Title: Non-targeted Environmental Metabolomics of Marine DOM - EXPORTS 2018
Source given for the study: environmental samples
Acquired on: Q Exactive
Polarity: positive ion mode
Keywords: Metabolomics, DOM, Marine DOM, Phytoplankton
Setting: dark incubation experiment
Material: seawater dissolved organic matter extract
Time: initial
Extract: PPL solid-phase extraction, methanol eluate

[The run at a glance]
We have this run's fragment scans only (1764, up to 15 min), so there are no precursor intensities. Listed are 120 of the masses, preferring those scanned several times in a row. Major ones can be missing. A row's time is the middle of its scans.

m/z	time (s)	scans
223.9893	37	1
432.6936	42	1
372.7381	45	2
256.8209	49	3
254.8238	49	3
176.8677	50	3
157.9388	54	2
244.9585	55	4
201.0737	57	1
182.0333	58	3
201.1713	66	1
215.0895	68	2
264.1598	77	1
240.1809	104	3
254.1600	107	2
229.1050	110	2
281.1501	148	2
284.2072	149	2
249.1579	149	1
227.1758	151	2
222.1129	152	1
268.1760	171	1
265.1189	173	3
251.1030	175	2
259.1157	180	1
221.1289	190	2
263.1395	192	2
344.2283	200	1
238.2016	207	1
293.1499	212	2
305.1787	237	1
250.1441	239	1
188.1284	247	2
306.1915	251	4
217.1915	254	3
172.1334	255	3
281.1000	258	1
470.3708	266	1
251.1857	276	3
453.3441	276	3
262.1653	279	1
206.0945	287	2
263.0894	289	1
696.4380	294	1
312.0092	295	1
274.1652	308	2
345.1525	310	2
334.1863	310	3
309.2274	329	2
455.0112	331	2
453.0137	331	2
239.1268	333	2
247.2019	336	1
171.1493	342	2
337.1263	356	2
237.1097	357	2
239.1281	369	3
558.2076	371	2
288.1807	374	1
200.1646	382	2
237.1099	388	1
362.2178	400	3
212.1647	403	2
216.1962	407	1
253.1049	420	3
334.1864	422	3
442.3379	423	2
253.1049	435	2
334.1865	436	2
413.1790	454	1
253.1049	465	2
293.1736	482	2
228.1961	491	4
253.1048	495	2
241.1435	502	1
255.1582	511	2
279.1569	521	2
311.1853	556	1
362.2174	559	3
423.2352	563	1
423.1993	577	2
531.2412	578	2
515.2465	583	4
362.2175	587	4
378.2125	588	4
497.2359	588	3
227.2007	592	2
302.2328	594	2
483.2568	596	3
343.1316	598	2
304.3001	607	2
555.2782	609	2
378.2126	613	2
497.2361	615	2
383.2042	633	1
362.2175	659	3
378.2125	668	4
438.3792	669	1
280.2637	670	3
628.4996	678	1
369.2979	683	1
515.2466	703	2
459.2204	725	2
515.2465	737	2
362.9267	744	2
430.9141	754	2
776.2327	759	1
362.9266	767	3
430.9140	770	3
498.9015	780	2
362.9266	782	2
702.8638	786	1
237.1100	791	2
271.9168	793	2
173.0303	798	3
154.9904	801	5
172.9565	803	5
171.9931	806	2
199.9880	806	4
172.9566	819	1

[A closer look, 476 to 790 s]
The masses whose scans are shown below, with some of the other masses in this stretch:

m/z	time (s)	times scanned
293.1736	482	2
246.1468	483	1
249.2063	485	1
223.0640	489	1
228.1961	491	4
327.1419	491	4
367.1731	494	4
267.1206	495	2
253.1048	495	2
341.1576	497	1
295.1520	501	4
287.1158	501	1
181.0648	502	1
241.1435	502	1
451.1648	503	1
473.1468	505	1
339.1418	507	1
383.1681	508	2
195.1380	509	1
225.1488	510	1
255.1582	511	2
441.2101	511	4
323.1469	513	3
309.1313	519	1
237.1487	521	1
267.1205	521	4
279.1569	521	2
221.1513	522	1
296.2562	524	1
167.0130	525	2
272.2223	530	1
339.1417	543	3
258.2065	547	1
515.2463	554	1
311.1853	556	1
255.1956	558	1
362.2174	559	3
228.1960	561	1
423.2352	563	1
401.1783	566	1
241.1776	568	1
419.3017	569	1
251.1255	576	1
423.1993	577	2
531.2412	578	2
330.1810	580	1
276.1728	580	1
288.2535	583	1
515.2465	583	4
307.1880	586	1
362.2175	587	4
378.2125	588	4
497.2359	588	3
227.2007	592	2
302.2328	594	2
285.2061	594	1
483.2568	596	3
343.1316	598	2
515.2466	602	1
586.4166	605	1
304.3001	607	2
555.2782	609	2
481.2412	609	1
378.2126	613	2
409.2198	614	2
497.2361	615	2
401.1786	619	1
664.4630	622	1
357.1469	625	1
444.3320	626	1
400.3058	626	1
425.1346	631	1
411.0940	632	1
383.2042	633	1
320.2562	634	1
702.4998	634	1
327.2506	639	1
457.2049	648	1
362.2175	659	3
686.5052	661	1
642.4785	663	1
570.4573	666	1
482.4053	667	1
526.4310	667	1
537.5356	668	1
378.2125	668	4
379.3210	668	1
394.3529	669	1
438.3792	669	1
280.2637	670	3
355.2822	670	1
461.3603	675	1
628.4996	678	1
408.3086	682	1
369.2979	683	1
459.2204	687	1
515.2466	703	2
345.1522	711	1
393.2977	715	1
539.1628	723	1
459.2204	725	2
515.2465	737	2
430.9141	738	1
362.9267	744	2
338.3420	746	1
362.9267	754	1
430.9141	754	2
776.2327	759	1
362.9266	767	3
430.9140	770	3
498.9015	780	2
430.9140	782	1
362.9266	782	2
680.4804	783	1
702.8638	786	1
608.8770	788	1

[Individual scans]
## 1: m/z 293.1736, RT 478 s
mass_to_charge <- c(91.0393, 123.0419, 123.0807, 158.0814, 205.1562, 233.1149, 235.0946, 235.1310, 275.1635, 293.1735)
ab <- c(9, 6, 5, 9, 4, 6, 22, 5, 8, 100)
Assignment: Mass differences fit H2O to 275.1635. Best ion formula, uncertain: C15H26NaO4+. This scan alone may not settle the call. Estimated probability 0.58.

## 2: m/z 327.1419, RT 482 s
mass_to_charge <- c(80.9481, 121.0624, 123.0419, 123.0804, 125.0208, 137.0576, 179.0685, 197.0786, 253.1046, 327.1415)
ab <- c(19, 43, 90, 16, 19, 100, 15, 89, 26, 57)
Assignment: Likely formula C14H24O7 ([M+Na]+, ion C14H24NaO7+). Estimated probability 0.74.

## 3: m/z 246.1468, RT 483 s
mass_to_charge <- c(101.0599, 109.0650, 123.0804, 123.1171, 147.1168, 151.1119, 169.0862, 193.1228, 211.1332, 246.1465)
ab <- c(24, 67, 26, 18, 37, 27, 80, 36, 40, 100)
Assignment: Best ion formula, uncertain: C13H21NNaO2+. Estimated probability 0.75.

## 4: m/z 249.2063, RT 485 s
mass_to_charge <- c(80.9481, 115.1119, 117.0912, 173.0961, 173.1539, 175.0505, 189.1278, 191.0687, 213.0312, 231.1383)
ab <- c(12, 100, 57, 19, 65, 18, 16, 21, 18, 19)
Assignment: Likely formula C13H28O4 ([M+H]+, ion C13H29O4+). Estimated probability 0.81.

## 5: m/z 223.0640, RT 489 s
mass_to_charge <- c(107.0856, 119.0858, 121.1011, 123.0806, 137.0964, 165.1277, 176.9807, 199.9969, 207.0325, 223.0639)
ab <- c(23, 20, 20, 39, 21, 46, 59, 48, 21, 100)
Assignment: Low-mass fragments fit 119.0858 C9H11+, 107.0856 C8H11+.

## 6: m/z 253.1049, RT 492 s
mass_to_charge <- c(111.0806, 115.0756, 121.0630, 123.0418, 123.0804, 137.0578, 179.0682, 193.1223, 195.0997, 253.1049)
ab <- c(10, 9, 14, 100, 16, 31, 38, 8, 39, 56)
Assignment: Mass differences fit C5H8O4 to 121.0630. Likely formula C11H18O5 ([M+Na]+, ion C11H18NaO5+). Estimated probability 0.83.

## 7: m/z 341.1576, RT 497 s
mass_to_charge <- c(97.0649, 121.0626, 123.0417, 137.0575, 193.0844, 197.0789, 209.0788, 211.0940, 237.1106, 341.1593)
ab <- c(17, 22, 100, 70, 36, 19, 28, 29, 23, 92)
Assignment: Likely formula C15H26O7 ([M+Na]+, ion C15H26NaO7+). Estimated probability 0.74.

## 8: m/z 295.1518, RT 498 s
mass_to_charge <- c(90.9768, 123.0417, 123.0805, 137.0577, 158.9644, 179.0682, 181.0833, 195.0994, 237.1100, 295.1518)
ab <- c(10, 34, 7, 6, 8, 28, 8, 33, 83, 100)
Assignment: Best ion formula, uncertain: C14H24NaO5+. Estimated probability 0.58.

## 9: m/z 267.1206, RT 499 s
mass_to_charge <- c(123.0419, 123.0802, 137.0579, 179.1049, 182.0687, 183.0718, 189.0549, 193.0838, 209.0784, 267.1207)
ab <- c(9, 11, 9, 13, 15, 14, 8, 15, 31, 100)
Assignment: Likely formula C12H20O5 ([M+Na]+, ion C12H20NaO5+). Estimated probability 0.81.

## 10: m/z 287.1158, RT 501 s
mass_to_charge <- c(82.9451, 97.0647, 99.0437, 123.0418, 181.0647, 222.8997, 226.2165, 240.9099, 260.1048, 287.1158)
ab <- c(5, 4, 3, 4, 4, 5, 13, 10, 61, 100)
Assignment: Mass differences fit HCN to 260.1048. Likely formula C17H16N2O ([M+Na]+, ion C17H16N2NaO+). This ion alone may not settle the call. Estimated probability 0.79.

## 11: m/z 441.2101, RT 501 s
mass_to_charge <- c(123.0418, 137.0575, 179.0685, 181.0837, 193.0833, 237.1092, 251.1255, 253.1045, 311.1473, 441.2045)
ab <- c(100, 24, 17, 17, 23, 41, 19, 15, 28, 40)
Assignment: Likely formula C20H34O9 ([M+Na]+, ion C20H34NaO9+). Estimated probability 0.85.

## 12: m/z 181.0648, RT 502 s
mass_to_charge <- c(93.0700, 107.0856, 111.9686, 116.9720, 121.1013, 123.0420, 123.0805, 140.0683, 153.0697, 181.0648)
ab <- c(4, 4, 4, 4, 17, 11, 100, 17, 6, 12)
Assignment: Best ion formula, uncertain: C13H9O+. Some main peaks are unassigned, so the spectrum may be mixed.

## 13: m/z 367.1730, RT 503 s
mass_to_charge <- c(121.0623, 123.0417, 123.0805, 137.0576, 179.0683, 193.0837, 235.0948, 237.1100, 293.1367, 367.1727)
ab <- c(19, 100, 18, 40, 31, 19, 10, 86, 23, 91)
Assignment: Likely formula C17H28O7 ([M+Na]+, ion C17H28NaO7+). Estimated probability 0.83.

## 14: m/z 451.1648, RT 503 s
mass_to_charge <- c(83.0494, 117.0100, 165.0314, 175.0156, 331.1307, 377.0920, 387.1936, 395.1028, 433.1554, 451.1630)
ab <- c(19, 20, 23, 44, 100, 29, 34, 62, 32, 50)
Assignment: Mass differences fit H2O to 433.1554, C4H8 to 395.1028. Low-mass fragments fit 83.0494 C5H7O+. Formula candidates: C19H33O8P2+ 0.72; C24H29NaO5P+ 0.09. The first would be C19H32O8P2 as [M+H]+.

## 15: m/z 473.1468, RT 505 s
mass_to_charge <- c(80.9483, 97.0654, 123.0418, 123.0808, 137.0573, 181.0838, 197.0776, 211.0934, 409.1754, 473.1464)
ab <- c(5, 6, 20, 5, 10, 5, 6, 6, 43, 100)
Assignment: Low-mass fragments fit 97.0654 C6H9O+.

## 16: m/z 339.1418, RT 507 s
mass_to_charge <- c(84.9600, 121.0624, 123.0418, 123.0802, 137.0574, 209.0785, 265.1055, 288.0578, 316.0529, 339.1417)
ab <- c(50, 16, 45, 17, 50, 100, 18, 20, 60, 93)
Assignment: Best ion formula, uncertain: C15H24NaO7+. Estimated probability 0.83.

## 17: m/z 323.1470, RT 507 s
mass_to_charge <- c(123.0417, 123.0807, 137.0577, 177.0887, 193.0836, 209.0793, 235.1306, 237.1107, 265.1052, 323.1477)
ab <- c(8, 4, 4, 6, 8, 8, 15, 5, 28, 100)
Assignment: Mass differences fit C6H10O4 to 177.0887. Likely formula C15H24O6 ([M+Na]+, ion C15H24NaO6+). Estimated probability 0.86.

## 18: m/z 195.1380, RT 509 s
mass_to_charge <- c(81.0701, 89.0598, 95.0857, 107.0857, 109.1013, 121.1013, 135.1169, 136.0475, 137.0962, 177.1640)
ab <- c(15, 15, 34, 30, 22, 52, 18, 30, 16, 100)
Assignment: Mass differences fit C2H4O2 to 135.1169. Likely formula C12H18O2 ([M+H]+, ion C12H19O2+). Estimated probability 0.86.

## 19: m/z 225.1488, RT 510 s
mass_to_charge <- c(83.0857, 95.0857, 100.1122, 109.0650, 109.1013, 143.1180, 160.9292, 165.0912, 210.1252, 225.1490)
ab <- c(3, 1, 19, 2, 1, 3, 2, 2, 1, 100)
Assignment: Likely formula C13H20O3 ([M+H]+, ion C13H21O3+).

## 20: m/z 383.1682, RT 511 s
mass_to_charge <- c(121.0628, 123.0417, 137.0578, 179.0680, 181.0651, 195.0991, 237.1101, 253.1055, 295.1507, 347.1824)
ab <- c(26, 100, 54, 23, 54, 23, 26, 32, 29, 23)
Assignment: Mass differences fit C6H10O4 to 237.1101. Likely formula C17H28O8 ([M+Na]+, ion C17H28NaO8+). Estimated probability 0.80.

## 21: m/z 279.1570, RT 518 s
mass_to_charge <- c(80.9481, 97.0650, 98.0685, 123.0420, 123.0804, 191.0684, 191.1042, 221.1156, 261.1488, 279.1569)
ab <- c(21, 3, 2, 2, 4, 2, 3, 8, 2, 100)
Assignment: Best ion formula, uncertain: C14H24NaO4+.

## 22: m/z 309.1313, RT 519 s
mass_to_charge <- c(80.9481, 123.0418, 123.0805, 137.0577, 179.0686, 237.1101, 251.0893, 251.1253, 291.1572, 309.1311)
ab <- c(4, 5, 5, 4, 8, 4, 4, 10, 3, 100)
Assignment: Likely formula C14H22O6 ([M+Na]+, ion C14H22NaO6+). Estimated probability 0.76.

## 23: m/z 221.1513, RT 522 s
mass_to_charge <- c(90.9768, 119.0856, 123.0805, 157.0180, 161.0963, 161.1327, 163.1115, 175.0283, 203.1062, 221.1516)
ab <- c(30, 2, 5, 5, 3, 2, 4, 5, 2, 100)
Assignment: Best ion formula, uncertain: C12H22NaO2+. This scan alone may not settle the call.

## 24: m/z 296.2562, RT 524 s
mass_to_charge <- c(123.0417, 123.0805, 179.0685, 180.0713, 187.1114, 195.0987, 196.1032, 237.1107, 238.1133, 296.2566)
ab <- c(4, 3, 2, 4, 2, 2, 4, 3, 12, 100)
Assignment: Unassigned.

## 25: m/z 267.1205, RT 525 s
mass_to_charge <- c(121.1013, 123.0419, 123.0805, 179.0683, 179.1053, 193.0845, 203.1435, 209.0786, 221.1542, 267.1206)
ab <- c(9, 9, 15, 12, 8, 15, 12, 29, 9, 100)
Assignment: Likely formula C12H20O5 ([M+Na]+, ion C12H20NaO5+). Estimated probability 0.80.

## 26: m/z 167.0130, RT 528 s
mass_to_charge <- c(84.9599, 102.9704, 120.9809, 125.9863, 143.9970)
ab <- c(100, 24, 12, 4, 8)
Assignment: Likely inorganic or metal-containing ion. Estimated probability 0.80.

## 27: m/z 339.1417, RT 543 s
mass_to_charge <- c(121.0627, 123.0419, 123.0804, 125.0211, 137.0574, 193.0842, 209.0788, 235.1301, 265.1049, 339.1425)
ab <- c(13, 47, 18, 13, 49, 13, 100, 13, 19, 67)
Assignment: Mass differences fit C6H10O4 to 193.0842. Likely formula C15H24O7 ([M+Na]+, ion C15H24NaO7+). Estimated probability 0.88.

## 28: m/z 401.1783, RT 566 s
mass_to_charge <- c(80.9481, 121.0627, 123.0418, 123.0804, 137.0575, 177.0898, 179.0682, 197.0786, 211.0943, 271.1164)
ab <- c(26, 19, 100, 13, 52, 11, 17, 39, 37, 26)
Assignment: Likely formula C17H30O9 ([M+Na]+, ion C17H30NaO9+). Estimated probability 0.85.

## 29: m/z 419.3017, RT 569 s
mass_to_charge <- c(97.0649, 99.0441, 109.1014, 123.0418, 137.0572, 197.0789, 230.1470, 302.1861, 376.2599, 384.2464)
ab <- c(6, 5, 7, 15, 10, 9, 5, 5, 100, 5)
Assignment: Low-mass fragments fit 109.1014 C8H13+, 97.0649 C6H9O+.

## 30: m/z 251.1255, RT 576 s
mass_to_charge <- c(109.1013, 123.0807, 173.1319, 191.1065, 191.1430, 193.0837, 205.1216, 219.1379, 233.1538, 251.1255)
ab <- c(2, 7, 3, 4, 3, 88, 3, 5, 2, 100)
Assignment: Likely formula C12H20O4 ([M+Na]+, ion C12H20NaO4+). Estimated probability 0.70.

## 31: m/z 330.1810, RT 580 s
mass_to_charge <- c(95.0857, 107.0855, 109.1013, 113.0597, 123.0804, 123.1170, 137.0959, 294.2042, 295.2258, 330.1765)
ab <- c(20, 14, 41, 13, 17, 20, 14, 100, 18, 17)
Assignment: Mass differences fit HCl to 294.2042. Low-mass fragments fit 137.0959 C9H13O+, 123.1170 C9H15+, 109.1013 C8H13+, 107.0855 C8H11+, 95.0857 C7H11+.

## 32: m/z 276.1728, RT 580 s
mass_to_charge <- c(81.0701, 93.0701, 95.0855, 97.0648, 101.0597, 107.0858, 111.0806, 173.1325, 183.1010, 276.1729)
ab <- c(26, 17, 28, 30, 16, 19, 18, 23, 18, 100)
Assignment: Low-mass fragments fit 173.1325 C13H17+, 107.0858 C8H11+, 97.0648 C6H9O+, 95.0855 C7H11+, 81.0701 C6H9+.

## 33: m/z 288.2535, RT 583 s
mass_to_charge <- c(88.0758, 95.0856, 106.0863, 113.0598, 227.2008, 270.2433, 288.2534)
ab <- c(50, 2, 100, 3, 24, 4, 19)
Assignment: Lauryl diethanolamide, CCCCCCCCCCCC(=O)N(CCO)CCO or a close isomer (C16H33NO3, [M+H]+). Estimated probability 0.99. Likely class: Fatty Acyls.
Candidates for C16H33NO3 [M+H]+, with the chance of each: Lauryl diethanolamide, CCCCCCCCCCCC(=O)N(CCO)CCO: 0.16; other: 0.84

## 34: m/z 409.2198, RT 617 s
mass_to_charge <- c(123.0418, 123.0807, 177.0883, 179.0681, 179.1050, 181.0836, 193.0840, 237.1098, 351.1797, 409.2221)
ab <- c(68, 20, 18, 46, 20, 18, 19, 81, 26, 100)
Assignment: Likely formula C20H34O7 ([M+Na]+, ion C20H34NaO7+). Estimated probability 0.89.

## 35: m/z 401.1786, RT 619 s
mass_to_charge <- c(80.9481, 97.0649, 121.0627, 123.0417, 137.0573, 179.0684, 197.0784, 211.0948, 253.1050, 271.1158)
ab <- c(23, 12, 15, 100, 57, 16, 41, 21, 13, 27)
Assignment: Likely formula C17H30O9 ([M+Na]+, ion C17H30NaO9+). Estimated probability 0.85.

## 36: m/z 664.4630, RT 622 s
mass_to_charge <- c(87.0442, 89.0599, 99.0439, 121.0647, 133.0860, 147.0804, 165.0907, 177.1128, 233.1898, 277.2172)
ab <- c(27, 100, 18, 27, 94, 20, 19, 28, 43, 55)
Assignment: Likely formula C34H62O11 ([M+NH4]+, ion C34H66NO11+). Estimated probability 0.76.
Candidates for C34H62O11 [M+NH4]+, with the chance of each: Oxtoxynol-10, CC(C)(C)CC(C)(C)c1ccc(OCCOCCOCCOCCOCCOCCOCCOCCOCCOCCO)cc1: 0.28; CCCCCCCCc1ccc(OCCOCCOCCOCCOCCOCCOCCOCCOCCOCCO)cc1: 0.10; other: 0.62

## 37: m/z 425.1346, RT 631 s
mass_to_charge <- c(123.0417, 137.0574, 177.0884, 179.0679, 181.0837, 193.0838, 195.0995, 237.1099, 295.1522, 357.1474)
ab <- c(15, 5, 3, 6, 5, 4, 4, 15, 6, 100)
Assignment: Formula candidates: C19H27ClNaO7+ 0.10.

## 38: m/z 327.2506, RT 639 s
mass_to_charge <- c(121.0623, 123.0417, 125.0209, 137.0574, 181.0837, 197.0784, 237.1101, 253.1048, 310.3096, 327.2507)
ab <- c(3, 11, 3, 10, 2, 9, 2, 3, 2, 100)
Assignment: Likely formula C17H36O4 ([M+Na]+, ion C17H36NaO4+). This ion alone may not settle the call. Estimated probability 0.79.

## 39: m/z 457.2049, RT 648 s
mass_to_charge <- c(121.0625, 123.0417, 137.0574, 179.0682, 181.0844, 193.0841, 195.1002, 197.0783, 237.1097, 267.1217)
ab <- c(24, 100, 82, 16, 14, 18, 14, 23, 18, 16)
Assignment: Likely formula C20H34O10 ([M+Na]+, ion C20H34NaO10+). Estimated probability 0.86.

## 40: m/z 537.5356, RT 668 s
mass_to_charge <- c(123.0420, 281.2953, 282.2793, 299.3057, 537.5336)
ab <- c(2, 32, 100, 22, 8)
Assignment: Likely N-[2-(hexadecanoylamino)ethyl]hexadecanamide, CCCCCCCCCCCCCCCC(=O)NCCNC(=O)CCCCCCCCCCCCCCC or a close isomer (C34H68N2O2, [M+H]+). Estimated probability 0.73. Likely class: Fatty Acyls.

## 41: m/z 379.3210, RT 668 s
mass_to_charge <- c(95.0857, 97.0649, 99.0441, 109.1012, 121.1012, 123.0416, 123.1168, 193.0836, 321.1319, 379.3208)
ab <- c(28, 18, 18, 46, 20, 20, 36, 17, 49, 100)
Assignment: Best ion formula, uncertain: C24H43O3+. Estimated probability 0.82.

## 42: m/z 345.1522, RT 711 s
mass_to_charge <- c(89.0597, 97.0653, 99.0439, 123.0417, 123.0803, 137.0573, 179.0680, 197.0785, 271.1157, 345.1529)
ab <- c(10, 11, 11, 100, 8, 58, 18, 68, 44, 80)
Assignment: Likely formula C14H26O8 ([M+Na]+, ion C14H26NaO8+). Estimated probability 0.74.

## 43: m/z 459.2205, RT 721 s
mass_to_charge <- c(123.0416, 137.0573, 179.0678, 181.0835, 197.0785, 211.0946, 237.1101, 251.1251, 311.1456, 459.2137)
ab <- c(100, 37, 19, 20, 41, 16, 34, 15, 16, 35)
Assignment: Reads as magnesium adduct ion (MgC16H38N3O8Cl+). Estimated probability 0.57.

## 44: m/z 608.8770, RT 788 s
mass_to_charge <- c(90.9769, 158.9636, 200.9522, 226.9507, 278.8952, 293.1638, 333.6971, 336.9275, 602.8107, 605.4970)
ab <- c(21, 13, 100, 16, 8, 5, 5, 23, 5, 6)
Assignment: Likely inorganic or metal-containing ion. Estimated probability 0.80.

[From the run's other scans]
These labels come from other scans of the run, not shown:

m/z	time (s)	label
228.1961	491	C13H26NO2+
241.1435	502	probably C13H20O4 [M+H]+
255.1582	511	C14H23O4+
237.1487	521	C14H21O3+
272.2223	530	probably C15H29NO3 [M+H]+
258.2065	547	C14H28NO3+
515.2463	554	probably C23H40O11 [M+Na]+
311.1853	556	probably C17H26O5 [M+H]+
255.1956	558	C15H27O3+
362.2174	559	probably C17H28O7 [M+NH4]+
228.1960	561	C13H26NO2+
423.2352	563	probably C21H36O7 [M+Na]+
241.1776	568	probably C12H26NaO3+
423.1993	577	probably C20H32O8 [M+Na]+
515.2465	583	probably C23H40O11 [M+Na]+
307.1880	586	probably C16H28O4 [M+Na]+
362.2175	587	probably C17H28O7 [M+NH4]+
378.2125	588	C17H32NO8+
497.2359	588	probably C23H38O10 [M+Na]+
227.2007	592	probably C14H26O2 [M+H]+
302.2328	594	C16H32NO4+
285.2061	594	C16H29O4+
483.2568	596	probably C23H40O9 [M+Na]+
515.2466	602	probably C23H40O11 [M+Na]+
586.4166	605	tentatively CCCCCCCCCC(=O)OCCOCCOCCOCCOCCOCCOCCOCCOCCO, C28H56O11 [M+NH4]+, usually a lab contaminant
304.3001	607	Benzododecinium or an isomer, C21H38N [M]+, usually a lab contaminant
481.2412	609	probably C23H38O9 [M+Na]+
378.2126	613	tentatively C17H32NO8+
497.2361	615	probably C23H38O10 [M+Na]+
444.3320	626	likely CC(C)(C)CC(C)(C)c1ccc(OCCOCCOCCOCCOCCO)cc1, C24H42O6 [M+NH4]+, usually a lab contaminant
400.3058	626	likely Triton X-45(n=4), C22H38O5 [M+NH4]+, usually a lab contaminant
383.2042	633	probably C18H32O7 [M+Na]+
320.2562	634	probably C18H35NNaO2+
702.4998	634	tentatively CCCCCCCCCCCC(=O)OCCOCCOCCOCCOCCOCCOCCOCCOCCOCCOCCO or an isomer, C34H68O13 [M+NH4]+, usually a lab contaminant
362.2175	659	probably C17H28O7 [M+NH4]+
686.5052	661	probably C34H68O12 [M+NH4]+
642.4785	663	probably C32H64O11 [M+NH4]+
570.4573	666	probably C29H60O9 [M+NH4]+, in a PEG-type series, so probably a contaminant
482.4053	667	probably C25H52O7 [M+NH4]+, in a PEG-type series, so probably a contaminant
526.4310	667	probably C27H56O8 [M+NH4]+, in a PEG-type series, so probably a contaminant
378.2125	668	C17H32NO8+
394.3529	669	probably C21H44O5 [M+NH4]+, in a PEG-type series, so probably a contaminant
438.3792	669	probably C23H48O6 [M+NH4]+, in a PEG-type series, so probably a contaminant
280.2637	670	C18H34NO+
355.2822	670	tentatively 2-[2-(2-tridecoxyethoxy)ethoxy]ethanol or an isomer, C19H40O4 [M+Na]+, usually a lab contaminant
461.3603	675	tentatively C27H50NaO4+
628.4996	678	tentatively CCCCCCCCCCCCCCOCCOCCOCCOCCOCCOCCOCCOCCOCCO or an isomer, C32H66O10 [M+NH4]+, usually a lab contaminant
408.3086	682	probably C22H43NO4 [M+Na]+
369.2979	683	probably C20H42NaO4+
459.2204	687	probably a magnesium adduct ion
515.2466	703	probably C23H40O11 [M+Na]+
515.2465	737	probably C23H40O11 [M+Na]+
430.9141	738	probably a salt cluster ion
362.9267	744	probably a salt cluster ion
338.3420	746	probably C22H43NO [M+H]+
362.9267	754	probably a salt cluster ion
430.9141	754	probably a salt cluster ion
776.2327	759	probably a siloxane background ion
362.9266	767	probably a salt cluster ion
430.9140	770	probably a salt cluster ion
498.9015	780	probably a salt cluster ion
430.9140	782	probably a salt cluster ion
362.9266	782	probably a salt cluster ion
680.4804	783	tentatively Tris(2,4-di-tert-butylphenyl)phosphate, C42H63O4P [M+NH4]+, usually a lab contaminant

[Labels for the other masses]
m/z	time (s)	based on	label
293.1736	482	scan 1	tentatively C15H26NaO4+
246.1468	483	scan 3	tentatively C13H21NNaO2+
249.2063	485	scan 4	probably C13H28O4 [M+H]+
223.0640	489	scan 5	no label
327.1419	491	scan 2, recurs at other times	probably C14H24O7 [M+Na]+ (perhaps background, or a peak's tail)
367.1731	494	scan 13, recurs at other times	probably C17H28O7 [M+Na]+ (perhaps background, or a peak's tail)
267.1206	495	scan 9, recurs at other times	probably C12H20O5 [M+Na]+ (perhaps background, or a peak's tail)
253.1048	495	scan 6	probably C11H18O5 [M+Na]+
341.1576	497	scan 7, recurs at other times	probably C15H26O7 [M+Na]+ (perhaps background, or a peak's tail)
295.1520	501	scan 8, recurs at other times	tentatively C14H24NaO5+ (perhaps background, or a peak's tail)
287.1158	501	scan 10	probably C17H16N2O [M+Na]+
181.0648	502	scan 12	tentatively C13H9O+ (the spectrum may be mixed)
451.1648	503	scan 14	no label
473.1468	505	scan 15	no label
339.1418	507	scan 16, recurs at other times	tentatively C15H24NaO7+ (perhaps background, or a peak's tail)
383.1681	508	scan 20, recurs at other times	probably C17H28O8 [M+Na]+ (perhaps background, or a peak's tail)
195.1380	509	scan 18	probably C12H18O2 [M+H]+
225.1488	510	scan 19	probably C13H20O3 [M+H]+
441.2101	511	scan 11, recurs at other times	probably C20H34O9 [M+Na]+ (perhaps background, or a peak's tail)
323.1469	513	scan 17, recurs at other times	probably C15H24O6 [M+Na]+ (perhaps background, or a peak's tail)
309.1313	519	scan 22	probably C14H22O6 [M+Na]+
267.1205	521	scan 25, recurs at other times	probably C12H20O5 [M+Na]+ (perhaps background, or a peak's tail)
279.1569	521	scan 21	tentatively C14H24NaO4+
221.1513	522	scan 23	tentatively C12H22NaO2+
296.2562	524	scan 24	no label
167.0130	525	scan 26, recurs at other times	probably an inorganic or metal-containing ion (perhaps background, or a peak's tail)
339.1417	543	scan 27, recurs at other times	probably C15H24O7 [M+Na]+ (perhaps background, or a peak's tail)
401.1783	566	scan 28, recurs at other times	probably C17H30O9 [M+Na]+ (perhaps background, or a peak's tail)
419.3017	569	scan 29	no label
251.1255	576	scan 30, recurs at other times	probably C12H20O4 [M+Na]+ (perhaps background, or a peak's tail)
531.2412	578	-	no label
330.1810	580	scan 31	no label
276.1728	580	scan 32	no label
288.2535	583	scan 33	Lauryl diethanolamide or an isomer, C16H33NO3 [M+H]+, usually a lab contaminant
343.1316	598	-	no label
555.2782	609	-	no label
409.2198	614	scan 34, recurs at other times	probably C20H34O7 [M+Na]+ (perhaps background, or a peak's tail)
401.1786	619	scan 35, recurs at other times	probably C17H30O9 [M+Na]+ (perhaps background, or a peak's tail)
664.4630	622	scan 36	probably C34H62O11 [M+NH4]+
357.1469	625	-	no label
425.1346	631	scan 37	no label
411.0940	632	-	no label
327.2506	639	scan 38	probably C17H36O4 [M+Na]+
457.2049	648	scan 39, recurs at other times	probably C20H34O10 [M+Na]+ (perhaps background, or a peak's tail)
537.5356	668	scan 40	likely N-[2-(hexadecanoylamino)ethyl]hexadecanamide or an isomer, C34H68N2O2 [M+H]+, usually a lab contaminant
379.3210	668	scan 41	tentatively C24H43O3+
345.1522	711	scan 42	probably C14H26O8 [M+Na]+
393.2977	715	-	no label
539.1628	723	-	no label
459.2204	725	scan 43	probably a magnesium adduct ion
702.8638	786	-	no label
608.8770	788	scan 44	probably an inorganic or metal-containing ion